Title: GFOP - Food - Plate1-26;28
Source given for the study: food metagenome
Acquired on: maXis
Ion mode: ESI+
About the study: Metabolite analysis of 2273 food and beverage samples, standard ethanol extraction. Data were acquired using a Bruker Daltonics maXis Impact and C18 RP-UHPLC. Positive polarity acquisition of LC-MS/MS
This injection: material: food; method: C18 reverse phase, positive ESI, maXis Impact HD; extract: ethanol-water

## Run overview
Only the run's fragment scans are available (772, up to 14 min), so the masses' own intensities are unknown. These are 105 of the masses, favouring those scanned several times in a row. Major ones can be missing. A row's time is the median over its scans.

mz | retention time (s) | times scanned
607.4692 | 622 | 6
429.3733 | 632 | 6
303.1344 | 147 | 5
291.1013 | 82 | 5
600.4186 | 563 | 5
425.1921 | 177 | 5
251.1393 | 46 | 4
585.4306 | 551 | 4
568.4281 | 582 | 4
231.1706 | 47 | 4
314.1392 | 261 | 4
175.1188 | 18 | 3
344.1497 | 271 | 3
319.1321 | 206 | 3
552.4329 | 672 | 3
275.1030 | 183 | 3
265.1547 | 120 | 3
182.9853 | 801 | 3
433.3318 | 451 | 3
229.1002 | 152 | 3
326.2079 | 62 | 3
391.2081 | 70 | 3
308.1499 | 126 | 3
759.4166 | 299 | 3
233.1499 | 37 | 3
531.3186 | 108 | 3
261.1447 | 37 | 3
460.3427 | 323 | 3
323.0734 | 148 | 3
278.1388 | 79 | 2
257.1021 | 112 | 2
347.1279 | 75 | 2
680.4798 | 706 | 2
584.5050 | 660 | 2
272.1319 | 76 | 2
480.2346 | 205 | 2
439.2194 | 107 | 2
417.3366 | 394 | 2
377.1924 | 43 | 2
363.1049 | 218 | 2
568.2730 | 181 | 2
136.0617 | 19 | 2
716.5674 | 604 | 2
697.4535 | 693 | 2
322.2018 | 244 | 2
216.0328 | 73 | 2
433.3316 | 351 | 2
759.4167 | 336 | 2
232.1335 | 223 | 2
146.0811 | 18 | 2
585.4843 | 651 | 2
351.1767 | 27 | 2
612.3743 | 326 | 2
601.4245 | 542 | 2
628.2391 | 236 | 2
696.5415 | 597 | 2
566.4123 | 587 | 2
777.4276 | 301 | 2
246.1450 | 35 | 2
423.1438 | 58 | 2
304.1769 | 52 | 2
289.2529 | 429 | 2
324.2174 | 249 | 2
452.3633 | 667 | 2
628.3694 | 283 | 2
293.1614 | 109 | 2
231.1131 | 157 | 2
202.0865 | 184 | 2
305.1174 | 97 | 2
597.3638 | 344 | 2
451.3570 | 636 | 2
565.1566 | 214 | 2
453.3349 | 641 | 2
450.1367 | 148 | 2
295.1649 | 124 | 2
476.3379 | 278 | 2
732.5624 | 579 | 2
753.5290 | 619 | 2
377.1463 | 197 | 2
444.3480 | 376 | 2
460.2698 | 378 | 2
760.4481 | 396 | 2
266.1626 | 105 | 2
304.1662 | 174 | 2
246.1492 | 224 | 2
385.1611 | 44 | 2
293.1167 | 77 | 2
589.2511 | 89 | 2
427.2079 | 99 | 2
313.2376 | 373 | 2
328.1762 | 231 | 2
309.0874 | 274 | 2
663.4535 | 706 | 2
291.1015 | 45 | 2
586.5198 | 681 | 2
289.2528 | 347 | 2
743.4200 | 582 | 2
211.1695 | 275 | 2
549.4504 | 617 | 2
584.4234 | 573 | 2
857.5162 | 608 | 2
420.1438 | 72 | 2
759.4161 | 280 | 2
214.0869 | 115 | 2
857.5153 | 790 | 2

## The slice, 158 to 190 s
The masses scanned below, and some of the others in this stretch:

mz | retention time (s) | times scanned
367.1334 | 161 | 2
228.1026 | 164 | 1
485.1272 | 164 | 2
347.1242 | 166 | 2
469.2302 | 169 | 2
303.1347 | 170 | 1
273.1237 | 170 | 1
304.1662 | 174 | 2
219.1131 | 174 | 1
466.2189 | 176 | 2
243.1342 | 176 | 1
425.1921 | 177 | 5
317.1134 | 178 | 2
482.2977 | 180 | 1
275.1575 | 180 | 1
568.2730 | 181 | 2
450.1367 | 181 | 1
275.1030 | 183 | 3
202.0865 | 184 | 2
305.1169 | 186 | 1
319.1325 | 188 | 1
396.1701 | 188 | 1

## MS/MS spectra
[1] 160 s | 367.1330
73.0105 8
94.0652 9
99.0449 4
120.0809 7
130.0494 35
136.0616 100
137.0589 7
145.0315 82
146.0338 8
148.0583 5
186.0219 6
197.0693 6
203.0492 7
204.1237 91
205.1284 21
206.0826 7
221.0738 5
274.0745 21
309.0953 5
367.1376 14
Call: By mass alone: 136.0616 C5H6N5+, 130.0494 C5H8NO3+, 120.0809 C8H10N+, 94.0652 C6H8N+. Formula: undetermined. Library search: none.

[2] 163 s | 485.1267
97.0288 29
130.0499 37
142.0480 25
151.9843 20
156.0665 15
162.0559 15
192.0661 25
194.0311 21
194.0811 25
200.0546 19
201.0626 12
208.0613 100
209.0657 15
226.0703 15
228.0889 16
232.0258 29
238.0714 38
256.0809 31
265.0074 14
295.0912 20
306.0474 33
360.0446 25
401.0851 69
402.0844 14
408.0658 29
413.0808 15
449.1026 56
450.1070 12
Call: By mass alone: 130.0499 C5H8NO3+, 97.0288 C5H5O2+. Formula: undetermined. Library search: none.

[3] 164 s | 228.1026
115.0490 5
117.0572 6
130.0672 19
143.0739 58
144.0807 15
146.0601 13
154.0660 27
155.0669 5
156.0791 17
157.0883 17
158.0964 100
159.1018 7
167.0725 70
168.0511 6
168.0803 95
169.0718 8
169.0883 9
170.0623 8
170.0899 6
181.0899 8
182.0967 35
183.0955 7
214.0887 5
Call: Losses from the precursor: CH2O2 to 182.0967, C2H4O2 to 168.0803. Ion formula probably C14H14NO2+. A better scan would help confirm this.

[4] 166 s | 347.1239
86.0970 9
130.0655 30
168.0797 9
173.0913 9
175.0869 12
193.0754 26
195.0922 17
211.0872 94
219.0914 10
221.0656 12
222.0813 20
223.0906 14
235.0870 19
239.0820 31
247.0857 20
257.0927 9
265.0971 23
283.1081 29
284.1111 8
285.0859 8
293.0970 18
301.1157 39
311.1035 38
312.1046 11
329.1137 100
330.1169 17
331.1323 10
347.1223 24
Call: Likely formula C17H18N2O6 ([M+H]+, ion C17H19N2O6+).
Chance of each structure for C17H18N2O6 [M+H]+:
0.14 O=C(O)c1cc2c([nH]c3ccccc32)c(C(O)CC(O)C(O)CO)n1 (in silico)
0.86 other

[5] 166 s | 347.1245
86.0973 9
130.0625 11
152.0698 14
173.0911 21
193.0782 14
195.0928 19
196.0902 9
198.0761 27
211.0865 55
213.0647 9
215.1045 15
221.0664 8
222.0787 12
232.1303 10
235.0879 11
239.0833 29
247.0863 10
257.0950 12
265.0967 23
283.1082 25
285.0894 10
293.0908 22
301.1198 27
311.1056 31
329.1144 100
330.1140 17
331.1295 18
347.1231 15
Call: Likely formula C17H18N2O6 ([M+H]+, ion C17H19N2O6+).

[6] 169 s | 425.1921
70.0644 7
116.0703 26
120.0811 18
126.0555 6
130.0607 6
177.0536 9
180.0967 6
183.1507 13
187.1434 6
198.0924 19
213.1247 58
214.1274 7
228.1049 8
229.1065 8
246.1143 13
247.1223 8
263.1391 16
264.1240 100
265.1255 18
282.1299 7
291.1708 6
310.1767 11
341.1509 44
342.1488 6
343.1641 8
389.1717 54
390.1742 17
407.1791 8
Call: Likely formula C20H28N2O8 ([M+H]+, ion C20H29N2O8+). Likely class: Carboxylic acids and derivatives.
Chance of each structure for C20H28N2O8 [M+H]+:
0.19 O=C(CNC(Cc1ccccc1)C(=O)N1CCCC1C(=O)O)C(O)C(O)C(O)CO (in silico)
0.04 O=C(O)C1CCCN1C(=O)C(Cc1ccccc1)NCC1(O)OC(CO)C(O)C1O (in silico)
0.77 other

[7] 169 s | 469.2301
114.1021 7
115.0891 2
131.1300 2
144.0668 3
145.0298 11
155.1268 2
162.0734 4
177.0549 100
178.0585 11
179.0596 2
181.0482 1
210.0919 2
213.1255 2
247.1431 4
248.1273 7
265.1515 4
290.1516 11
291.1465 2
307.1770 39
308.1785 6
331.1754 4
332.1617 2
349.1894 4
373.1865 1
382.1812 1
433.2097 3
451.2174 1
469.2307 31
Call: Losses from the precursor: C6H10O5 to 307.1770. Likely formula C21H32N4O8 ([M+H]+, ion C21H33N4O8+).

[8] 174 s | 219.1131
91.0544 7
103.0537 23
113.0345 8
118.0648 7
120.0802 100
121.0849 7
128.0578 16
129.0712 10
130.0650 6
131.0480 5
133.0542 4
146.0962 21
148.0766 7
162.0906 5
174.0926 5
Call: Likely formula C12H14N2O2 ([M+H]+, ion C12H15N2O2+). Likely class: Carboxylic acids and derivatives.
Chance of each structure for C12H14N2O2 [M+H]+:
0.45 Cyclo(L-Phe-Ala), CC1NC(=O)C(Cc2ccccc2)NC1=O
0.55 other

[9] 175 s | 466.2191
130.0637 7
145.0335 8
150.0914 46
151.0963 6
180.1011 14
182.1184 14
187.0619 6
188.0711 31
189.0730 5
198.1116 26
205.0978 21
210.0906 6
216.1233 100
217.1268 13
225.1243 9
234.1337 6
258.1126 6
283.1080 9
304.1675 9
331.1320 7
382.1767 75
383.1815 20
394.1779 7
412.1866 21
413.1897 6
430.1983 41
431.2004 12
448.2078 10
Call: Likely formula C22H31N3O8 ([M+H]+, ion C22H32N3O8+).
Chance of each structure for C22H31N3O8 [M+H]+:
0.12 CC(C)C(NCC(=O)C(O)C(O)C(O)CO)C(=O)NC(Cc1c[nH]c2ccccc12)C(=O)O (in silico)
0.07 CC(C)C(NCC1(O)OC(CO)C(O)C1O)C(=O)NC(Cc1c[nH]c2ccccc12)C(=O)O (in silico)
0.81 other

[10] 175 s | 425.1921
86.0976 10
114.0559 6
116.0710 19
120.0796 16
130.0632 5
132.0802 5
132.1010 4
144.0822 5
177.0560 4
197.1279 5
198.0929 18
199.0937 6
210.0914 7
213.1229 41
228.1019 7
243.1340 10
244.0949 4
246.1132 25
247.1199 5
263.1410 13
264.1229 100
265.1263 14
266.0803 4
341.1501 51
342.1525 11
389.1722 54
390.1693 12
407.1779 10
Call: Likely formula C20H28N2O8 ([M+H]+, ion C20H29N2O8+). Likely class: Carboxylic acids and derivatives.
Chance of each structure for C20H28N2O8 [M+H]+:
0.19 O=C(CNC(Cc1ccccc1)C(=O)N1CCCC1C(=O)O)C(O)C(O)C(O)CO (in silico)
0.04 O=C(O)C1CCCN1C(=O)C(Cc1ccccc1)NCC1(O)OC(CO)C(O)C1O (in silico)
0.77 other

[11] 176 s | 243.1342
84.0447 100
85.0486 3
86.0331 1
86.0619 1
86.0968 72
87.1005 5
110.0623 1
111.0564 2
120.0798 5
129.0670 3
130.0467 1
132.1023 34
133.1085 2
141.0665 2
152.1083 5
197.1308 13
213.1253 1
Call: The ion is C11H19N2O4+. Likely class: Carboxylic acids and derivatives.

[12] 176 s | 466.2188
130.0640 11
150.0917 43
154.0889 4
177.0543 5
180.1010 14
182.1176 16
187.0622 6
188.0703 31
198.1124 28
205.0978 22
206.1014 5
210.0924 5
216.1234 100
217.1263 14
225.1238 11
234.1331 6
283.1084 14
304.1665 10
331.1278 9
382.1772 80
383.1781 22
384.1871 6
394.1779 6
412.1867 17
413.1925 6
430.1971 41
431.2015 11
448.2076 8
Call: Likely formula C22H31N3O8 ([M+H]+, ion C22H32N3O8+). Likely class: Carboxylic acids and derivatives.
Chance of each structure for C22H31N3O8 [M+H]+:
0.12 CC(C)C(NCC(=O)C(O)C(O)C(O)CO)C(=O)NC(Cc1c[nH]c2ccccc12)C(=O)O (in silico)
0.07 CC(C)C(NCC1(O)OC(CO)C(O)C1O)C(=O)NC(Cc1c[nH]c2ccccc12)C(=O)O (in silico)
0.81 other

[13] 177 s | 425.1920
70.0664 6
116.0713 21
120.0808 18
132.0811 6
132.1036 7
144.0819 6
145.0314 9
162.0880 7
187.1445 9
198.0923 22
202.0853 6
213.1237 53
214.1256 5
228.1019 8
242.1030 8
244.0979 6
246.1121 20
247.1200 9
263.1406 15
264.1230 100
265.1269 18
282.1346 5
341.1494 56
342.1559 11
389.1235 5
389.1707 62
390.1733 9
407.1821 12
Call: Likely formula C20H28N2O8 ([M+H]+, ion C20H29N2O8+). Likely class: Carboxylic acids and derivatives.
Chance of each structure for C20H28N2O8 [M+H]+:
0.19 O=C(CNC(Cc1ccccc1)C(=O)N1CCCC1C(=O)O)C(O)C(O)C(O)CO (in silico)
0.04 O=C(O)C1CCCN1C(=O)C(Cc1ccccc1)NCC1(O)OC(CO)C(O)C1O (in silico)
0.77 other

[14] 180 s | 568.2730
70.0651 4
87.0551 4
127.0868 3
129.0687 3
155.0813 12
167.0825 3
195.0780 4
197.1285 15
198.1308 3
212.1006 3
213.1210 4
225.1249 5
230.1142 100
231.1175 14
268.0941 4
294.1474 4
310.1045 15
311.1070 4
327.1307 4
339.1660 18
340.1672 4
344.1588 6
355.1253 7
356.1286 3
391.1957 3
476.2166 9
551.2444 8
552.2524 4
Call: The ion is C24H38N7O9+. Likely class: Polypeptides.

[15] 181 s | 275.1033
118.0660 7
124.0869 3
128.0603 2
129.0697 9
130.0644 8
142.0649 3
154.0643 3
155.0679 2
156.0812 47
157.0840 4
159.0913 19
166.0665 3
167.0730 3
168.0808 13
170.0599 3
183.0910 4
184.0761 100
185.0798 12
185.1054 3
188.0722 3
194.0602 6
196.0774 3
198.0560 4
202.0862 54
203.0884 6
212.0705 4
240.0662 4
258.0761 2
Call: Precursor ion composition C14H15N2O4+; no structure assigned.

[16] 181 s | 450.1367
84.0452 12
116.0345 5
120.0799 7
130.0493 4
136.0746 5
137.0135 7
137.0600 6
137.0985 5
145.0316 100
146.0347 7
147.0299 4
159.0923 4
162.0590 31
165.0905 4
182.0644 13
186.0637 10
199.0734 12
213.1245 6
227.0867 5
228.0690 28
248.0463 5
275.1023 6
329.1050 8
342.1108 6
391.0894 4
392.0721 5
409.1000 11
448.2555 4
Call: Likely formula C17H27N3O7S2 ([M+H]+, ion C17H28N3O7S2+).
Chance of each structure for C17H27N3O7S2 [M+H]+:
0.17 C=CCSCC(NC(=O)CCC(N)C(=O)NC(C[S+]([O-])CC=C)C(=O)O)C(=O)O (in silico)
0.07 CC=CSCC(NC(=O)C(CS(=O)C=CC)NC(=O)CCC(N)C(=O)O)C(=O)O
0.76 other

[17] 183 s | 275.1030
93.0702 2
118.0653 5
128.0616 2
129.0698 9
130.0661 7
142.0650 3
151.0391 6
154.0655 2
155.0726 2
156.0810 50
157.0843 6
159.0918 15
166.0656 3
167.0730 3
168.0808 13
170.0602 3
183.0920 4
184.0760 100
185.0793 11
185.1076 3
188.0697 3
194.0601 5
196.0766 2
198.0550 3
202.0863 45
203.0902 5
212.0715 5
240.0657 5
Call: Formula only (level 4): ion C14H15N2O4+; adduct uncertain.

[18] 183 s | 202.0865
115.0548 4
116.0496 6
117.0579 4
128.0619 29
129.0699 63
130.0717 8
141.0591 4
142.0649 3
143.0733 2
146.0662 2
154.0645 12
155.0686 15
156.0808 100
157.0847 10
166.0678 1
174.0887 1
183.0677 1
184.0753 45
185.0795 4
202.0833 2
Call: Losses from the precursor: H2O to 184.0753, CH2O2 to 156.0808. By mass alone: 156.0808 C11H10N+, 129.0699 C10H9+, 116.0496 C8H6N+. Candidate ion formulas, none certain: C12H12NO2+ 0.97. Top candidate: [M+H]+ of C12H11NO2. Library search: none.

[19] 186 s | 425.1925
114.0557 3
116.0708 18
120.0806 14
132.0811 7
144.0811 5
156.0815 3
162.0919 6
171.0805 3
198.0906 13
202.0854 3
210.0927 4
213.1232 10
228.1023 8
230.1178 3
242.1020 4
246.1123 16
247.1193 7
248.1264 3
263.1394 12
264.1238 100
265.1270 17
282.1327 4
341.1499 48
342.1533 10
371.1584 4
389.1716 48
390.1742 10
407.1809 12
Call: Likely formula C20H28N2O8 ([M+H]+, ion C20H29N2O8+). Likely class: Carboxylic acids and derivatives.
Chance of each structure for C20H28N2O8 [M+H]+:
0.19 O=C(CNC(Cc1ccccc1)C(=O)N1CCCC1C(=O)O)C(O)C(O)C(O)CO (in silico)
0.04 O=C(O)C1CCCN1C(=O)C(Cc1ccccc1)NCC1(O)OC(CO)C(O)C1O (in silico)
0.77 other

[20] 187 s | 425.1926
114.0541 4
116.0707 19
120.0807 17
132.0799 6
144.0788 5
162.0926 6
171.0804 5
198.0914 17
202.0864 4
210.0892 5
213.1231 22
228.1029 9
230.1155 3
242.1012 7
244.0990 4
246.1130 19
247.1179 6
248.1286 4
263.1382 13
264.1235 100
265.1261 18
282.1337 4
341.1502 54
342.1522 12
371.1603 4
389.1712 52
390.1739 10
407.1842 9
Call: Likely formula C20H28N2O8 ([M+H]+, ion C20H29N2O8+). Likely class: Carboxylic acids and derivatives.
Chance of each structure for C20H28N2O8 [M+H]+:
0.19 O=C(CNC(Cc1ccccc1)C(=O)N1CCCC1C(=O)O)C(O)C(O)C(O)CO (in silico)
0.04 O=C(O)C1CCCN1C(=O)C(Cc1ccccc1)NCC1(O)OC(CO)C(O)C1O (in silico)
0.77 other

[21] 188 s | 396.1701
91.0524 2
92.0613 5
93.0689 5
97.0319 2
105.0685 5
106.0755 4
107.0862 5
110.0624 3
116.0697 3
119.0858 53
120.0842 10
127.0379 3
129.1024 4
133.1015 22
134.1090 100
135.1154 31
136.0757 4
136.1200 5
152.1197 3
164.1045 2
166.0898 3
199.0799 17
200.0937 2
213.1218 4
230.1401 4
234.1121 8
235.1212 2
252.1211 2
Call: By mass alone: 133.1015 C10H13+, 119.0858 C9H11+. Formula: undetermined. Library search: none.

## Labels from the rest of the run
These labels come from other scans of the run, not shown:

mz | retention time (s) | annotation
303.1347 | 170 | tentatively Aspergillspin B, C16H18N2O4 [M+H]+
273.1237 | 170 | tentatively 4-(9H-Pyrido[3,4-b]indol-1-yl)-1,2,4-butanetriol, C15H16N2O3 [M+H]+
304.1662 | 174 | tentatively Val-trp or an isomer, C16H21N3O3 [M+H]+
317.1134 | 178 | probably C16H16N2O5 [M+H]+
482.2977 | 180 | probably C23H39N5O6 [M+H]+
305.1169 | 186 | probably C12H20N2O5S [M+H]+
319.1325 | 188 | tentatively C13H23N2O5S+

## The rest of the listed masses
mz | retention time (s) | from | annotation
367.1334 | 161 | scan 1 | unknown
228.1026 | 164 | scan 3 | tentatively C14H14NO2+
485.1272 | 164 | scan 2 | unknown
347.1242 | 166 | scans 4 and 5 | probably C17H18N2O6 [M+H]+
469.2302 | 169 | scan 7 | probably C21H32N4O8 [M+H]+
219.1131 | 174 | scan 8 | probably C12H14N2O2 [M+H]+
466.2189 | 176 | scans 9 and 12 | probably C22H31N3O8 [M+H]+
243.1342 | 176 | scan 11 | C11H19N2O4+
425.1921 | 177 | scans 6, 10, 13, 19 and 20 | probably C20H28N2O8 [M+H]+
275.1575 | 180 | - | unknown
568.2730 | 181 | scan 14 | C24H38N7O9+
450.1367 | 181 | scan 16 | probably C17H27N3O7S2 [M+H]+
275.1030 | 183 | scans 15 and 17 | C14H15N2O4+
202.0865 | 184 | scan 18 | unknown
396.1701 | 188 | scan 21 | unknown